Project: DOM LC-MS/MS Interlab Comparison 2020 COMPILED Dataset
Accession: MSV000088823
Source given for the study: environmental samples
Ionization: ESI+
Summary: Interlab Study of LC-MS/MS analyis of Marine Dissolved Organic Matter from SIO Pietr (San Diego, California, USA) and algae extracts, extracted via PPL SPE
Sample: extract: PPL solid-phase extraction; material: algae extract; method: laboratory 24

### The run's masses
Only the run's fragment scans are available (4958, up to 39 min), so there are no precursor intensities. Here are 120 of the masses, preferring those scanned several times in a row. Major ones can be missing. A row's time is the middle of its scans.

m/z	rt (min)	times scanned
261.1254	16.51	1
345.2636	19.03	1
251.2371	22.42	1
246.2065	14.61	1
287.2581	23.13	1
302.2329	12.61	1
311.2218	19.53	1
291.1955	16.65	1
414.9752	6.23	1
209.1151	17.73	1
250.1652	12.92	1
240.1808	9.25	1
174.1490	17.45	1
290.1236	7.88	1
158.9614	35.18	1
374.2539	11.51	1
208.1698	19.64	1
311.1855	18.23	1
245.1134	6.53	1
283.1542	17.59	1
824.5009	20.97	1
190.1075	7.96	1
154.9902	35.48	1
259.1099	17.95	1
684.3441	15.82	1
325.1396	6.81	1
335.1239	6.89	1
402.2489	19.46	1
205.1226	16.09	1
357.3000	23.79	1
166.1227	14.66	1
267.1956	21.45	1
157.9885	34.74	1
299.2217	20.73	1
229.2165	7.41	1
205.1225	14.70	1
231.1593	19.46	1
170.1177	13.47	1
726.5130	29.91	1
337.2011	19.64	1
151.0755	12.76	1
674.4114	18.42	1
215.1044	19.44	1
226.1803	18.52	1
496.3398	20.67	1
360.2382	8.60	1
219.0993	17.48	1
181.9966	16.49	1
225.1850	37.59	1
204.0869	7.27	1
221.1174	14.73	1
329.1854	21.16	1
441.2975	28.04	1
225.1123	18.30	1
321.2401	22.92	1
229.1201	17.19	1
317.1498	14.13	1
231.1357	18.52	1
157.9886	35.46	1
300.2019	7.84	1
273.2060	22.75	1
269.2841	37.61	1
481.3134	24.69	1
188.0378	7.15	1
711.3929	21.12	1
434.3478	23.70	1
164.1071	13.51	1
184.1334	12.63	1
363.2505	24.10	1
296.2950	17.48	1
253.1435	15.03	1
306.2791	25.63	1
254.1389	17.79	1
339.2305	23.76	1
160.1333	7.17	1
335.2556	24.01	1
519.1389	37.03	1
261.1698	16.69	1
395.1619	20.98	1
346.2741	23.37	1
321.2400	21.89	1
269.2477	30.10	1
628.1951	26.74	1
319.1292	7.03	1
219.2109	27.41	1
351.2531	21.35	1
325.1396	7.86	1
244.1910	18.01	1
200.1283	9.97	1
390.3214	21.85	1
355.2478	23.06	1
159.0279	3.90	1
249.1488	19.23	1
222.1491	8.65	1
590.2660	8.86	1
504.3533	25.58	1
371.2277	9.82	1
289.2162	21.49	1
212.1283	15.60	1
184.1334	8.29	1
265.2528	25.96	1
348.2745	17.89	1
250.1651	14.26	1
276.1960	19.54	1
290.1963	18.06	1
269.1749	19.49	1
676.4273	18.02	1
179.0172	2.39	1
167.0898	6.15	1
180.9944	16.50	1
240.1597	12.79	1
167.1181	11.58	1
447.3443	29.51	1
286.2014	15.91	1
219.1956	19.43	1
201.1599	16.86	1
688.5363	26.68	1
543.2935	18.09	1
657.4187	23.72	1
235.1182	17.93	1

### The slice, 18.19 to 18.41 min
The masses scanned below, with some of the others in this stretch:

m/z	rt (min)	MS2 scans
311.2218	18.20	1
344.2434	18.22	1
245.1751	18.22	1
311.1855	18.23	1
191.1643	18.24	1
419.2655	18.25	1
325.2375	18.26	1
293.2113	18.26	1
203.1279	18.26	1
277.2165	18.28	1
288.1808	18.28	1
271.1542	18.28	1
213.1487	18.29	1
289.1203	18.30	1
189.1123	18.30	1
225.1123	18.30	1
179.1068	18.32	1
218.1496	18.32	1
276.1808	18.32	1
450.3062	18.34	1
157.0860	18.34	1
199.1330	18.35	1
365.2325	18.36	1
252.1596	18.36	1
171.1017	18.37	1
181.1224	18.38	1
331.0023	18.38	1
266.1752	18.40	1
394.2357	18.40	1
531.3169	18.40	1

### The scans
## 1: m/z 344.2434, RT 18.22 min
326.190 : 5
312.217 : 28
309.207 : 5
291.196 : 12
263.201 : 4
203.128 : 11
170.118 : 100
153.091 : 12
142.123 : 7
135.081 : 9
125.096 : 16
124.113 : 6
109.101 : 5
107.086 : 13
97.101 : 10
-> Ion formula C18H34NO5+; adduct and structure open.
Peak formulas, by exact mass: 97.101 C7H13+ | 107.086 C8H11+ | 109.101 C8H13+ | 124.113 C8H14N+ | 125.096 C8H13O+ | 135.081 C9H11O+ | 142.123 C8H16NO+ | 153.091 C9H13O2+ | 170.118 C9H16NO2+ | 203.128 C10H19O4+ | 263.201 C17H27O2+ | 291.196 C18H27O3+ loss of 2 H2O + NH3 | 309.207 C18H29O4+ loss of H2O + NH3 | 312.217 C17H30NO4+ loss of CH4O

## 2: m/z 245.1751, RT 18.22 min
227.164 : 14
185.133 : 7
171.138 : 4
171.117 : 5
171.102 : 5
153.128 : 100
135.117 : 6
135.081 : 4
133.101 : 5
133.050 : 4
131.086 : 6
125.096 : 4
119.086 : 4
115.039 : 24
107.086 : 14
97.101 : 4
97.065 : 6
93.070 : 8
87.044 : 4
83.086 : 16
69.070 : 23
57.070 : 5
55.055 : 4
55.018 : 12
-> A weak lead: MG 10:1, C13H24O4, [M+H]+.
Peak formulas, by exact mass: 55.018 C3H3O+ | 55.055 C4H7+ | 57.070 C4H9+ | 69.070 C5H9+ | 83.086 C6H11+ | 87.044 C4H7O2+ | 93.070 C7H9+ | 97.065 C6H9O+ | 97.101 C7H13+ | 107.086 C8H11+ | 115.039 C5H7O3+ | 119.086 C9H11+ | 125.096 C8H13O+ | 131.086 C10H11+ | 133.050 C5H9O4+ | 133.101 C10H13+ | 135.117 C10H15+ | 153.128 C10H17O+ loss of C3H8O3 | 171.102 C9H15O3+ loss of C4H10O | 171.138 C10H19O2+ loss of C3H6O2 | 227.164 C13H23O3+ loss of H2O

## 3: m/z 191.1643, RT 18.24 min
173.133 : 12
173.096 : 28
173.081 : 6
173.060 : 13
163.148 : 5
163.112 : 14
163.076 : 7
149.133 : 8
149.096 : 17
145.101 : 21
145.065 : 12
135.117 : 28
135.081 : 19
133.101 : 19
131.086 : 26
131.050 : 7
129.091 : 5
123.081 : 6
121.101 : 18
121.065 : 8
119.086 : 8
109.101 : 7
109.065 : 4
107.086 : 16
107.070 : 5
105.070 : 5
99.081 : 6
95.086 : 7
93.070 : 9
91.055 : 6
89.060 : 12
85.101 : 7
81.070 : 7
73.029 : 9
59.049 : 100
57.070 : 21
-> Ion C10H23O3+, likely [M+H]+ of C10H22O3; structure open.

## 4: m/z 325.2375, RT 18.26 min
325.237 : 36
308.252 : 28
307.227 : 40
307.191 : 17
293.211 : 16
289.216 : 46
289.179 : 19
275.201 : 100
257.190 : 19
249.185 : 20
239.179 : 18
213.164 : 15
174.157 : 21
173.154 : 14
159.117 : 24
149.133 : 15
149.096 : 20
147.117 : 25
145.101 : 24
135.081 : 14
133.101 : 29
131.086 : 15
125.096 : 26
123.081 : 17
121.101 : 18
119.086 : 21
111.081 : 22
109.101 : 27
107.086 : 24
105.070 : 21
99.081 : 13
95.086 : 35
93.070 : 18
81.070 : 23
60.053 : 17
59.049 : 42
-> Ion formula C19H33O4+; adduct and structure open.
Peak formulas, by exact mass: 59.049 C3H7O+ | 81.070 C6H9+ | 93.070 C7H9+ | 95.086 C7H11+ | 99.081 C6H11O+ | 105.070 C8H9+ | 107.086 C8H11+ | 109.101 C8H13+ | 111.081 C7H11O+ | 119.086 C9H11+ | 123.081 C8H11O+ | 125.096 C8H13O+ | 131.086 C10H11+ | 133.101 C10H13+ | 135.081 C9H11O+ | 145.101 C11H13+ | 147.117 C11H15+ | 149.096 C10H13O+ | 149.133 C11H17+ | 159.117 C12H15+ | 173.154 C10H21O2+ | 213.164 C16H21+ | 239.179 C18H23+ | 249.185 C16H25O2+ loss of C3H8O2 | 257.190 C18H25O+ | 275.201 C18H27O2+ | 289.216 C19H29O2+ loss of 2 H2O | 293.211 C18H29O3+ loss of CH4O | 307.227 C19H31O3+ loss of H2O | 325.237 precursor

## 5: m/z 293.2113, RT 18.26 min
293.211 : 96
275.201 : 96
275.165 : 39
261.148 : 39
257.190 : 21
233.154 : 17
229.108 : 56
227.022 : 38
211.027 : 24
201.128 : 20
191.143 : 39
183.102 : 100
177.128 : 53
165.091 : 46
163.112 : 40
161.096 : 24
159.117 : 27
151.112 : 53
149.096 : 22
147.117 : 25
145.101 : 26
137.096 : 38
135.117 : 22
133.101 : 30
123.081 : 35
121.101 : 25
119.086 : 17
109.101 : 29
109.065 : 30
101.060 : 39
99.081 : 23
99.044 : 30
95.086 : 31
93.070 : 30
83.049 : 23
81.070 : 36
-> Ion formula C18H29O3+; adduct and structure open.
Peak formulas, by exact mass: 81.070 C6H9+ | 83.049 C5H7O+ | 93.070 C7H9+ | 95.086 C7H11+ | 99.044 C5H7O2+ | 99.081 C6H11O+ | 101.060 C5H9O2+ | 109.065 C7H9O+ | 109.101 C8H13+ | 119.086 C9H11+ | 123.081 C8H11O+ | 133.101 C10H13+ | 135.117 C10H15+ | 137.096 C9H13O+ | 145.101 C11H13+ | 147.117 C11H15+ | 149.096 C10H13O+ | 151.112 C10H15O+ | 159.117 C12H15+ | 161.096 C11H13O+ | 163.112 C11H15O+ | 165.091 C10H13O2+ | 177.128 C12H17O+ | 183.102 C10H15O3+ | 191.143 C13H19O+ | 233.154 C15H21O2+ loss of C3H8O | 257.190 C18H25O+ loss of 2 H2O | 275.201 C18H27O2+ loss of H2O | 293.211 precursor

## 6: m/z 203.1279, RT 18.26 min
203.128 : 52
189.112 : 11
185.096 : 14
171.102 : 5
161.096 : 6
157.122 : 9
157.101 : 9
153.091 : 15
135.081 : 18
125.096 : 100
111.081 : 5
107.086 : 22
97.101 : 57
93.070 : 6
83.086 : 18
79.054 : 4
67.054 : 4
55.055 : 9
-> Ion formula C10H19O4+; adduct and structure open.
Peak formulas, by exact mass: 55.055 C4H7+ | 67.054 C5H7+ | 79.054 C6H7+ | 83.086 C6H11+ | 93.070 C7H9+ | 97.101 C7H13+ | 107.086 C8H11+ | 111.081 C7H11O+ loss of C3H8O3 | 125.096 C8H13O+ loss of C2H6O3 | 135.081 C9H11O+ | 153.091 C9H13O2+ | 157.122 C9H17O2+ loss of CH2O2 | 171.102 C9H15O3+ loss of CH4O | 189.112 C9H17O4+ loss of CH2 | 203.128 precursor

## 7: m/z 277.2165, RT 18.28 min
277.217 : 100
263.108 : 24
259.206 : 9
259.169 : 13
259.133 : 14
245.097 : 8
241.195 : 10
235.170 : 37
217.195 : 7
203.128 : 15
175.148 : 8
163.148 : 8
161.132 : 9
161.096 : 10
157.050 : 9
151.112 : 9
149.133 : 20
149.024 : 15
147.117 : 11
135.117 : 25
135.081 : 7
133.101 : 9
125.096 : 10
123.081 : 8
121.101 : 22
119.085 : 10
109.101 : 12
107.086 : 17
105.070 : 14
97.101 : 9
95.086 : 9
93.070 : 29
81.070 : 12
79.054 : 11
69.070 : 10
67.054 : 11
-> Ion formula C18H29O2+; adduct and structure open.
Peak formulas, by exact mass: 67.054 C5H7+ | 69.070 C5H9+ | 79.054 C6H7+ | 81.070 C6H9+ | 93.070 C7H9+ | 95.086 C7H11+ | 97.101 C7H13+ | 105.070 C8H9+ | 107.086 C8H11+ | 109.101 C8H13+ | 119.085 C9H11+ | 123.081 C8H11O+ | 125.096 C8H13O+ | 133.101 C10H13+ | 135.081 C9H11O+ | 135.117 C10H15+ | 147.117 C11H15+ | 149.133 C11H17+ | 151.112 C10H15O+ | 161.096 C11H13O+ | 161.132 C12H17+ | 163.148 C12H19+ | 175.148 C13H19+ | 217.195 C16H25+ loss of C2H4O2 | 235.170 C15H23O2+ loss of C3H6 | 241.195 C18H25+ loss of 2 H2O | 259.206 C18H27O+ loss of H2O | 277.217 precursor

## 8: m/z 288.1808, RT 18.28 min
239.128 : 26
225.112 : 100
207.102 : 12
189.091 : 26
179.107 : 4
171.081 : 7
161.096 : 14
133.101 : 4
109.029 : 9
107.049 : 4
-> Ion formula C14H26NO5+; adduct and structure open.
Peak formulas, by exact mass: 107.049 C7H7O+ | 109.029 C6H5O2+ | 133.101 C10H13+ | 161.096 C11H13O+ | 171.081 C12H11O+ | 179.107 C11H15O2+ | 189.091 C12H13O2+ | 207.102 C12H15O3+ | 225.112 C12H17O4+ | 239.128 C13H19O4+

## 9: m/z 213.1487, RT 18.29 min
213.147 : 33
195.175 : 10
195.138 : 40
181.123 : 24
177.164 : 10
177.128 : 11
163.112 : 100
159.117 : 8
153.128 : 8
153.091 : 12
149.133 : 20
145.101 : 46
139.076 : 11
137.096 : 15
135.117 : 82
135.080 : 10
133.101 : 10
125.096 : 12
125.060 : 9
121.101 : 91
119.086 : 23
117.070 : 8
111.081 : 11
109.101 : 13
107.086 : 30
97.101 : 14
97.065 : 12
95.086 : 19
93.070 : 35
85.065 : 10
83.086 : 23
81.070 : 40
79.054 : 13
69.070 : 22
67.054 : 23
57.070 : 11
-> Ion formula C12H21O3+; adduct and structure open.
Peak formulas, by exact mass: 57.070 C4H9+ | 67.054 C5H7+ | 69.070 C5H9+ | 79.054 C6H7+ | 81.070 C6H9+ | 83.086 C6H11+ | 85.065 C5H9O+ | 93.070 C7H9+ | 95.086 C7H11+ | 97.065 C6H9O+ | 97.101 C7H13+ | 107.086 C8H11+ | 109.101 C8H13+ | 111.081 C7H11O+ | 117.070 C9H9+ | 119.086 C9H11+ | 125.060 C7H9O2+ loss of C5H12O | 125.096 C8H13O+ loss of C4H8O2 | 133.101 C10H13+ | 135.080 C9H11O+ | 135.117 C10H15+ loss of C2H6O3 | 137.096 C9H13O+ loss of C3H8O2 | 139.076 C8H11O2+ loss of C4H10O | 145.101 C11H13+ | 149.133 C11H17+ loss of CH2O2 + H2O | 153.091 C9H13O2+ loss of C3H8O | 153.128 C10H17O+ loss of C2H4O2 | 159.117 C12H15+ loss of 3 H2O | 163.112 C11H15O+ | 177.128 C12H17O+ loss of 2 H2O | 181.123 C11H17O2+ loss of CH4O | 195.138 C12H19O2+ loss of H2O | 213.147 precursor

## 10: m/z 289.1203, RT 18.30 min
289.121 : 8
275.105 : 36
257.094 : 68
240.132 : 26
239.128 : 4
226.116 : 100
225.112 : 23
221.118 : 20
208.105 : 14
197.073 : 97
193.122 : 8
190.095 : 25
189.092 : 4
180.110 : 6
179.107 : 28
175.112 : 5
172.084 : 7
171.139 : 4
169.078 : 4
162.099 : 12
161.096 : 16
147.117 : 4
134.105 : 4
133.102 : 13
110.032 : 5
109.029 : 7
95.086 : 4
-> Ion formula probably C14H22ClO4+.
Peak formulas, by exact mass: 95.086 C7H11+ | 109.029 C6H5O2+ | 133.102 C10H13+ | 147.117 C11H15+ | 161.096 C11H13O+ | 169.078 C10H14Cl+ | 171.139 C10H19O2+ | 175.112 C12H15O+ | 179.107 C11H15O2+ | 189.092 C12H13O2+ | 193.122 C12H17O2+ loss of C2H5ClO2 | 197.073 C11H14ClO+ loss of C3H8O3 | 221.118 C13H17O3+ | 225.112 C12H17O4+ loss of C2H5Cl | 239.128 C13H19O4+ loss of CH3Cl | 257.094 C13H18ClO3+ loss of CH4O | 275.105 C13H20ClO4+ loss of CH2 | 289.121 precursor

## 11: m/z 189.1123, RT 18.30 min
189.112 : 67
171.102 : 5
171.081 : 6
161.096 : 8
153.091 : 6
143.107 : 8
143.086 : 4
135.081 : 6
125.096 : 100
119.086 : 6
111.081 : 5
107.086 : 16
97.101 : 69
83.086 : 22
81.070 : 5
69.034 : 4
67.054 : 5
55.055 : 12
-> Ion C9H17O4+, likely [M+H]+ of C9H16O4; structure open. Class: Fatty Acyls.
Ranked candidates for C9H16O4 [M+H]+: Azelaic acid, O=C(O)CCCCCCCC(=O)O (0.25) | 3-ethylheptanedioic acid, CCC(CCCC(=O)O)CC(=O)O (0.03) | 3,4-dimethylheptanedioic acid, CC(CCC(=O)O)C(C)CC(=O)O (0.03) | not listed (0.69)
Peak formulas, by exact mass: 55.055 C4H7+ | 67.054 C5H7+ | 69.034 C4H5O+ | 81.070 C6H9+ | 83.086 C6H11+ | 97.101 C7H13+ loss of C2H4O4 | 107.086 C8H11+ | 111.081 C7H11O+ loss of C2H6O3 | 125.096 C8H13O+ loss of CH2O2 + H2O | 135.081 C9H11O+ loss of 3 H2O | 143.107 C8H15O2+ loss of CH2O2 | 153.091 C9H13O2+ loss of 2 H2O | 171.102 C9H15O3+ loss of H2O | 189.112 precursor

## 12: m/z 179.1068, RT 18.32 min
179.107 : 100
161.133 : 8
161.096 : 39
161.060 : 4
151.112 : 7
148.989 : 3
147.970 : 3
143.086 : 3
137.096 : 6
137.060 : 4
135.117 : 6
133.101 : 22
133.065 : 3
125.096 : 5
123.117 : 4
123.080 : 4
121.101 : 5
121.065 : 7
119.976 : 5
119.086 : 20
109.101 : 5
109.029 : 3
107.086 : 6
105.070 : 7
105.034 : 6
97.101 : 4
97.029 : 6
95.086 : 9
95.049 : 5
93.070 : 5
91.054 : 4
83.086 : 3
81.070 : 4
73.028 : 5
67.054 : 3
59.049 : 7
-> Ion formula C11H15O2+; adduct and structure open.
Peak formulas, by exact mass: 59.049 C3H7O+ | 67.054 C5H7+ | 73.028 C3H5O2+ | 81.070 C6H9+ loss of C5H6O2 | 83.086 C6H11+ loss of C5H4O2 | 91.054 C7H7+ loss of C4H8O2 | 93.070 C7H9+ loss of C4H6O2 | 95.049 C6H7O+ loss of C5H8O | 95.086 C7H11+ loss of C4H4O2 | 97.029 C5H5O2+ loss of C6H10 | 97.101 C7H13+ loss of C4H2O2 | 105.034 C7H5O+ loss of C4H10O | 105.070 C8H9+ loss of C3H6O2 | 107.086 C8H11+ loss of C3H4O2 | 109.029 C6H5O2+ loss of C5H10 | 109.101 C8H13+ loss of C3H2O2 | 119.086 C9H11+ loss of C2H4O2 | 121.065 C8H9O+ loss of C3H6O | 123.080 C8H11O+ loss of C3H4O | 123.117 C9H15+ loss of C2O2 | 125.096 C8H13O+ loss of C3H2O | 133.065 C9H9O+ loss of C2H6O | 133.101 C10H13+ loss of CH2O2 | 135.117 C10H15+ loss of CO2 | 137.060 C8H9O2+ loss of C3H6 | 137.096 C9H13O+ loss of C2H2O | 143.086 C11H11+ loss of 2 H2O | 151.112 C10H15O+ loss of CO | 161.096 C11H13O+ loss of H2O | 179.107 precursor

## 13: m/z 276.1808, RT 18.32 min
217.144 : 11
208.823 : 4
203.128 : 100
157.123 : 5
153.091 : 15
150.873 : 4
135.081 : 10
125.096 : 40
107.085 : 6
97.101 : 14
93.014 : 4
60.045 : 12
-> Ion formula C13H26NO5+; adduct and structure open.
Peak formulas, by exact mass: 60.045 C2H6NO+ | 97.101 C7H13+ | 107.085 C8H11+ | 125.096 C8H13O+ | 135.081 C9H11O+ | 157.123 C9H17O2+ | 203.128 C10H19O4+ loss of C3H7NO | 217.144 C11H21O4+ loss of C2H5NO

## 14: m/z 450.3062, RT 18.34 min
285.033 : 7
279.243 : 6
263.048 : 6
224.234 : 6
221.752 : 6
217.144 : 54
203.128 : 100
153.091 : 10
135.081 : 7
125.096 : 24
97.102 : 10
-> Ion C22H44NO8+, likely [2M+NH4]+ of C11H20O4; structure open. Class: Fatty Acyls. This ion alone may not settle the call.
Peak formulas, by exact mass: 97.102 C7H13+ | 125.096 C8H13O+ | 135.081 C9H11O+ | 153.091 C9H13O2+ | 203.128 C10H19O4+ | 217.144 C11H21O4+

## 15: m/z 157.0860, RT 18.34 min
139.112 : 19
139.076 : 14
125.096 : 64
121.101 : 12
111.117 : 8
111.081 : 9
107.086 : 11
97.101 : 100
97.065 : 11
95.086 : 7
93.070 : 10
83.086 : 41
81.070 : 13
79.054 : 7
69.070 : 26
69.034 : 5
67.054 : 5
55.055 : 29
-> Ion formula C8H13O3+; adduct and structure open.
Peak formulas, by exact mass: 55.055 C4H7+ | 67.054 C5H7+ loss of C3H6O3 | 69.034 C4H5O+ loss of C4H8O2 | 69.070 C5H9+ loss of C3H4O3 | 79.054 C6H7+ loss of C2H6O3 | 81.070 C6H9+ loss of C2H4O3 | 83.086 C6H11+ loss of C2H2O3 | 93.070 C7H9+ loss of CH2O2 + H2O | 95.086 C7H11+ loss of CH2O3 | 97.065 C6H9O+ loss of C2H4O2 | 111.081 C7H11O+ loss of CH2O2 | 139.076 C8H11O2+ loss of H2O

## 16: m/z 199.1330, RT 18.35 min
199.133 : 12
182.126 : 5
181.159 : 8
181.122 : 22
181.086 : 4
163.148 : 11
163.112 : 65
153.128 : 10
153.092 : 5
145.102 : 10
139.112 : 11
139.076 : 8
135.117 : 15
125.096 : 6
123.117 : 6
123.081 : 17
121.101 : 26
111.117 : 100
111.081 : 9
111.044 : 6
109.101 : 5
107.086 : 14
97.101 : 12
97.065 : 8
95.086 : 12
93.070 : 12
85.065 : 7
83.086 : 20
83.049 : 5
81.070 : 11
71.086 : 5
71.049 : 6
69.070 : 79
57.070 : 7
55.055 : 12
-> Level 3: related to the [M+H-H2O]+ ion of 10-Hydroxydecanoic acid, O=C(O)CCCCCCCCCO, with +CO (+27.9949 Da). That gives C11H19O3+. The formula is firmer than the structure.
Peak formulas, by exact mass: 55.055 C4H7+ | 57.070 C4H9+ | 69.070 C5H9+ | 71.049 C4H7O+ | 71.086 C5H11+ | 81.070 C6H9+ | 83.049 C5H7O+ | 83.086 C6H11+ | 85.065 C5H9O+ | 93.070 C7H9+ | 95.086 C7H11+ | 97.065 C6H9O+ | 107.086 C8H11+ loss of C3H8O3 | 109.101 C8H13+ loss of C3H6O3 | 111.044 C6H7O2+ loss of C5H12O | 111.081 C7H11O+ loss of C4H8O2 | 111.117 C8H15+ loss of C3H4O3 | 123.081 C8H11O+ loss of C3H8O2 | 135.117 C10H15+ loss of CH2O2 + H2O | 139.076 C8H11O2+ loss of C3H8O | 139.112 C9H15O+ loss of C2H4O2 | 153.128 C10H17O+ loss of CH2O2 | 163.112 C11H15O+ loss of 2 H2O | 181.122 C11H17O2+ loss of H2O | 199.133 precursor

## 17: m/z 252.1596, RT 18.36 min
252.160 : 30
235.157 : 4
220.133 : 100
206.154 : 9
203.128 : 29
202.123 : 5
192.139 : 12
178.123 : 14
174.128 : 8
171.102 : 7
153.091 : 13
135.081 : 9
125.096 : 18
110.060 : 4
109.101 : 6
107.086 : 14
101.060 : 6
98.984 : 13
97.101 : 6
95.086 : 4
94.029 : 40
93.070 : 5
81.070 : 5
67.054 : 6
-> Ion C14H22NO3+, likely [M+H]+ of C14H21NO3; structure open.
Peak formulas, by exact mass: 67.054 C5H7+ | 81.070 C6H9+ | 93.070 C7H9+ | 94.029 C5H4NO+ | 95.086 C7H11+ | 97.101 C7H13+ | 101.060 C5H9O2+ | 107.086 C8H11+ | 109.101 C8H13+ | 110.060 C6H8NO+ | 125.096 C8H13O+ | 135.081 C9H11O+ | 153.091 C9H13O2+ loss of C5H9NO | 171.102 C9H15O3+ loss of C5H7N | 174.128 C12H16N+ loss of C2H6O3 | 178.123 C11H16NO+ loss of C3H6O2 | 192.139 C12H18NO+ loss of C2H4O2 | 202.123 C13H16NO+ | 206.154 C13H20NO+ loss of CH2O2 | 220.133 C13H18NO2+ loss of CH4O | 252.160 precursor

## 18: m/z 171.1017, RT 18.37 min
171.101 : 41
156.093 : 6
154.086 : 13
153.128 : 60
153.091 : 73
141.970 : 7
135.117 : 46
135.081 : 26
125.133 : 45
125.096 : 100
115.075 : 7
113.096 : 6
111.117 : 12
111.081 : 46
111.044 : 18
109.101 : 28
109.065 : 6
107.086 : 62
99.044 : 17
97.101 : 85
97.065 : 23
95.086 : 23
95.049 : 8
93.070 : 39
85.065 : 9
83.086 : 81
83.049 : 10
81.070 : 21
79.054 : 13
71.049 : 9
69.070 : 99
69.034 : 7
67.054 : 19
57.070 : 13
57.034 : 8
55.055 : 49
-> Ion formula C9H15O3+; adduct and structure open.
Peak formulas, by exact mass: 55.055 C4H7+ | 57.034 C3H5O+ | 57.070 C4H9+ | 67.054 C5H7+ | 69.034 C4H5O+ | 69.070 C5H9+ | 71.049 C4H7O+ | 79.054 C6H7+ loss of C3H8O3 | 81.070 C6H9+ loss of C3H6O3 | 83.049 C5H7O+ loss of C4H8O2 | 83.086 C6H11+ loss of C3H4O3 | 85.065 C5H9O+ loss of C4H6O2 | 93.070 C7H9+ loss of C2H6O3 | 95.049 C6H7O+ loss of C3H8O2 | 95.086 C7H11+ loss of C2H4O3 | 97.065 C6H9O+ loss of C3H6O2 | 97.101 C7H13+ loss of C2H2O3 | 99.044 C5H7O2+ loss of C4H8O | 107.086 C8H11+ loss of CH2O2 + H2O | 109.065 C7H9O+ loss of C2H6O2 | 109.101 C8H13+ loss of CH2O3 | 111.044 C6H7O2+ loss of C3H8O | 111.081 C7H11O+ loss of C2H4O2 | 113.096 C7H13O+ loss of C2H2O2 | 115.075 C6H11O2+ loss of C3H4O | 125.096 C8H13O+ loss of CH2O2 | 135.081 C9H11O+ loss of 2 H2O | 153.091 C9H13O2+ loss of H2O | 171.101 precursor

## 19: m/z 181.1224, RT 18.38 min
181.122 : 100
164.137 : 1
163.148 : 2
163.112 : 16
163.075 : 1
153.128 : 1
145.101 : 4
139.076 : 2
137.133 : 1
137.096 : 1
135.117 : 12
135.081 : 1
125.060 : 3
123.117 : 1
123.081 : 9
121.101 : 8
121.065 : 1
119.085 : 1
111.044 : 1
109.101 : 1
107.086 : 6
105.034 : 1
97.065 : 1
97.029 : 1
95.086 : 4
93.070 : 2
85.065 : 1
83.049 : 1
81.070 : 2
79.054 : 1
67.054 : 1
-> [M+H]+, C11H16O2, CC1(C)CCCC2(C)OC(=O)C=C12, Dihydroactinidiolide [level 2]. Compound class: Organoheterocyclic compounds > Benzofurans.
Peak formulas, by exact mass: 67.054 C5H7+ | 79.054 C6H7+ | 81.070 C6H9+ | 93.070 C7H9+ loss of C4H8O2 | 95.086 C7H11+ loss of C4H6O2 | 97.065 C6H9O+ loss of C5H8O | 107.086 C8H11+ loss of C3H6O2 | 109.101 C8H13+ loss of C3H4O2 | 111.044 C6H7O2+ loss of C5H10 | 119.085 C9H11+ loss of C2H6O2 | 121.065 C8H9O+ loss of C3H8O | 123.081 C8H11O+ loss of C3H6O | 125.060 C7H9O2+ loss of C4H8 | 135.117 C10H15+ loss of CH2O2 | 137.133 C10H17+ loss of CO2 | 139.076 C8H11O2+ loss of C3H6 | 145.101 C11H13+ loss of 2 H2O | 153.128 C10H17O+ loss of CO | 163.112 C11H15O+ loss of H2O | 181.122 precursor

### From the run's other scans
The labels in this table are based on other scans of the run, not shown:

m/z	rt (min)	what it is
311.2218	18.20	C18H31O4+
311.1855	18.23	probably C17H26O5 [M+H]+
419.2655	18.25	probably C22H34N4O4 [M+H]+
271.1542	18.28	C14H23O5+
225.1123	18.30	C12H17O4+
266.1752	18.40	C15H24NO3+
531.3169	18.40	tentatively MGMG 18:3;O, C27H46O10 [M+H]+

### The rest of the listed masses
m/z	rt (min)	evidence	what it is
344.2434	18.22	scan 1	C18H34NO5+
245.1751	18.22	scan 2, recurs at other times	tentatively MG 10:1, C13H24O4 [M+H]+ (perhaps background, or a peak's tail)
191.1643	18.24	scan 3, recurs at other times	probably C10H22O3 [M+H]+ (perhaps background, or a peak's tail)
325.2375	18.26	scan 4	C19H33O4+
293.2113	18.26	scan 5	C18H29O3+
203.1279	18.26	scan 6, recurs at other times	C10H19O4+ (perhaps background, or a peak's tail)
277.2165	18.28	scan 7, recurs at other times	C18H29O2+ (perhaps background, or a peak's tail)
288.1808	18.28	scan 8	C14H26NO5+
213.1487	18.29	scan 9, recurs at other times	C12H21O3+ (perhaps background, or a peak's tail)
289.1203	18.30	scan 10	tentatively C14H22ClO4+
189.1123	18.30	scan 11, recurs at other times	probably C9H16O4 [M+H]+ (perhaps background, or a peak's tail)
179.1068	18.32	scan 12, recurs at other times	C11H15O2+ (perhaps background, or a peak's tail)
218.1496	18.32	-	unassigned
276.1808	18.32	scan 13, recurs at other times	C13H26NO5+ (perhaps background, or a peak's tail)
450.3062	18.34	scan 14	probably C11H20O4 [2M+NH4]+
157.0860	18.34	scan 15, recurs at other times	C8H13O3+ (perhaps background, or a peak's tail)
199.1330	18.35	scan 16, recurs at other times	C11H19O3+ (perhaps background, or a peak's tail)
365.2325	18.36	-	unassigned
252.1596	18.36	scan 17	probably C14H21NO3 [M+H]+
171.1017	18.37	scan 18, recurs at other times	C9H15O3+ (perhaps background, or a peak's tail)
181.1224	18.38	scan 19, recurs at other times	putatively Dihydroactinidiolide, C11H16O2 [M+H]+ (perhaps background, or a peak's tail)
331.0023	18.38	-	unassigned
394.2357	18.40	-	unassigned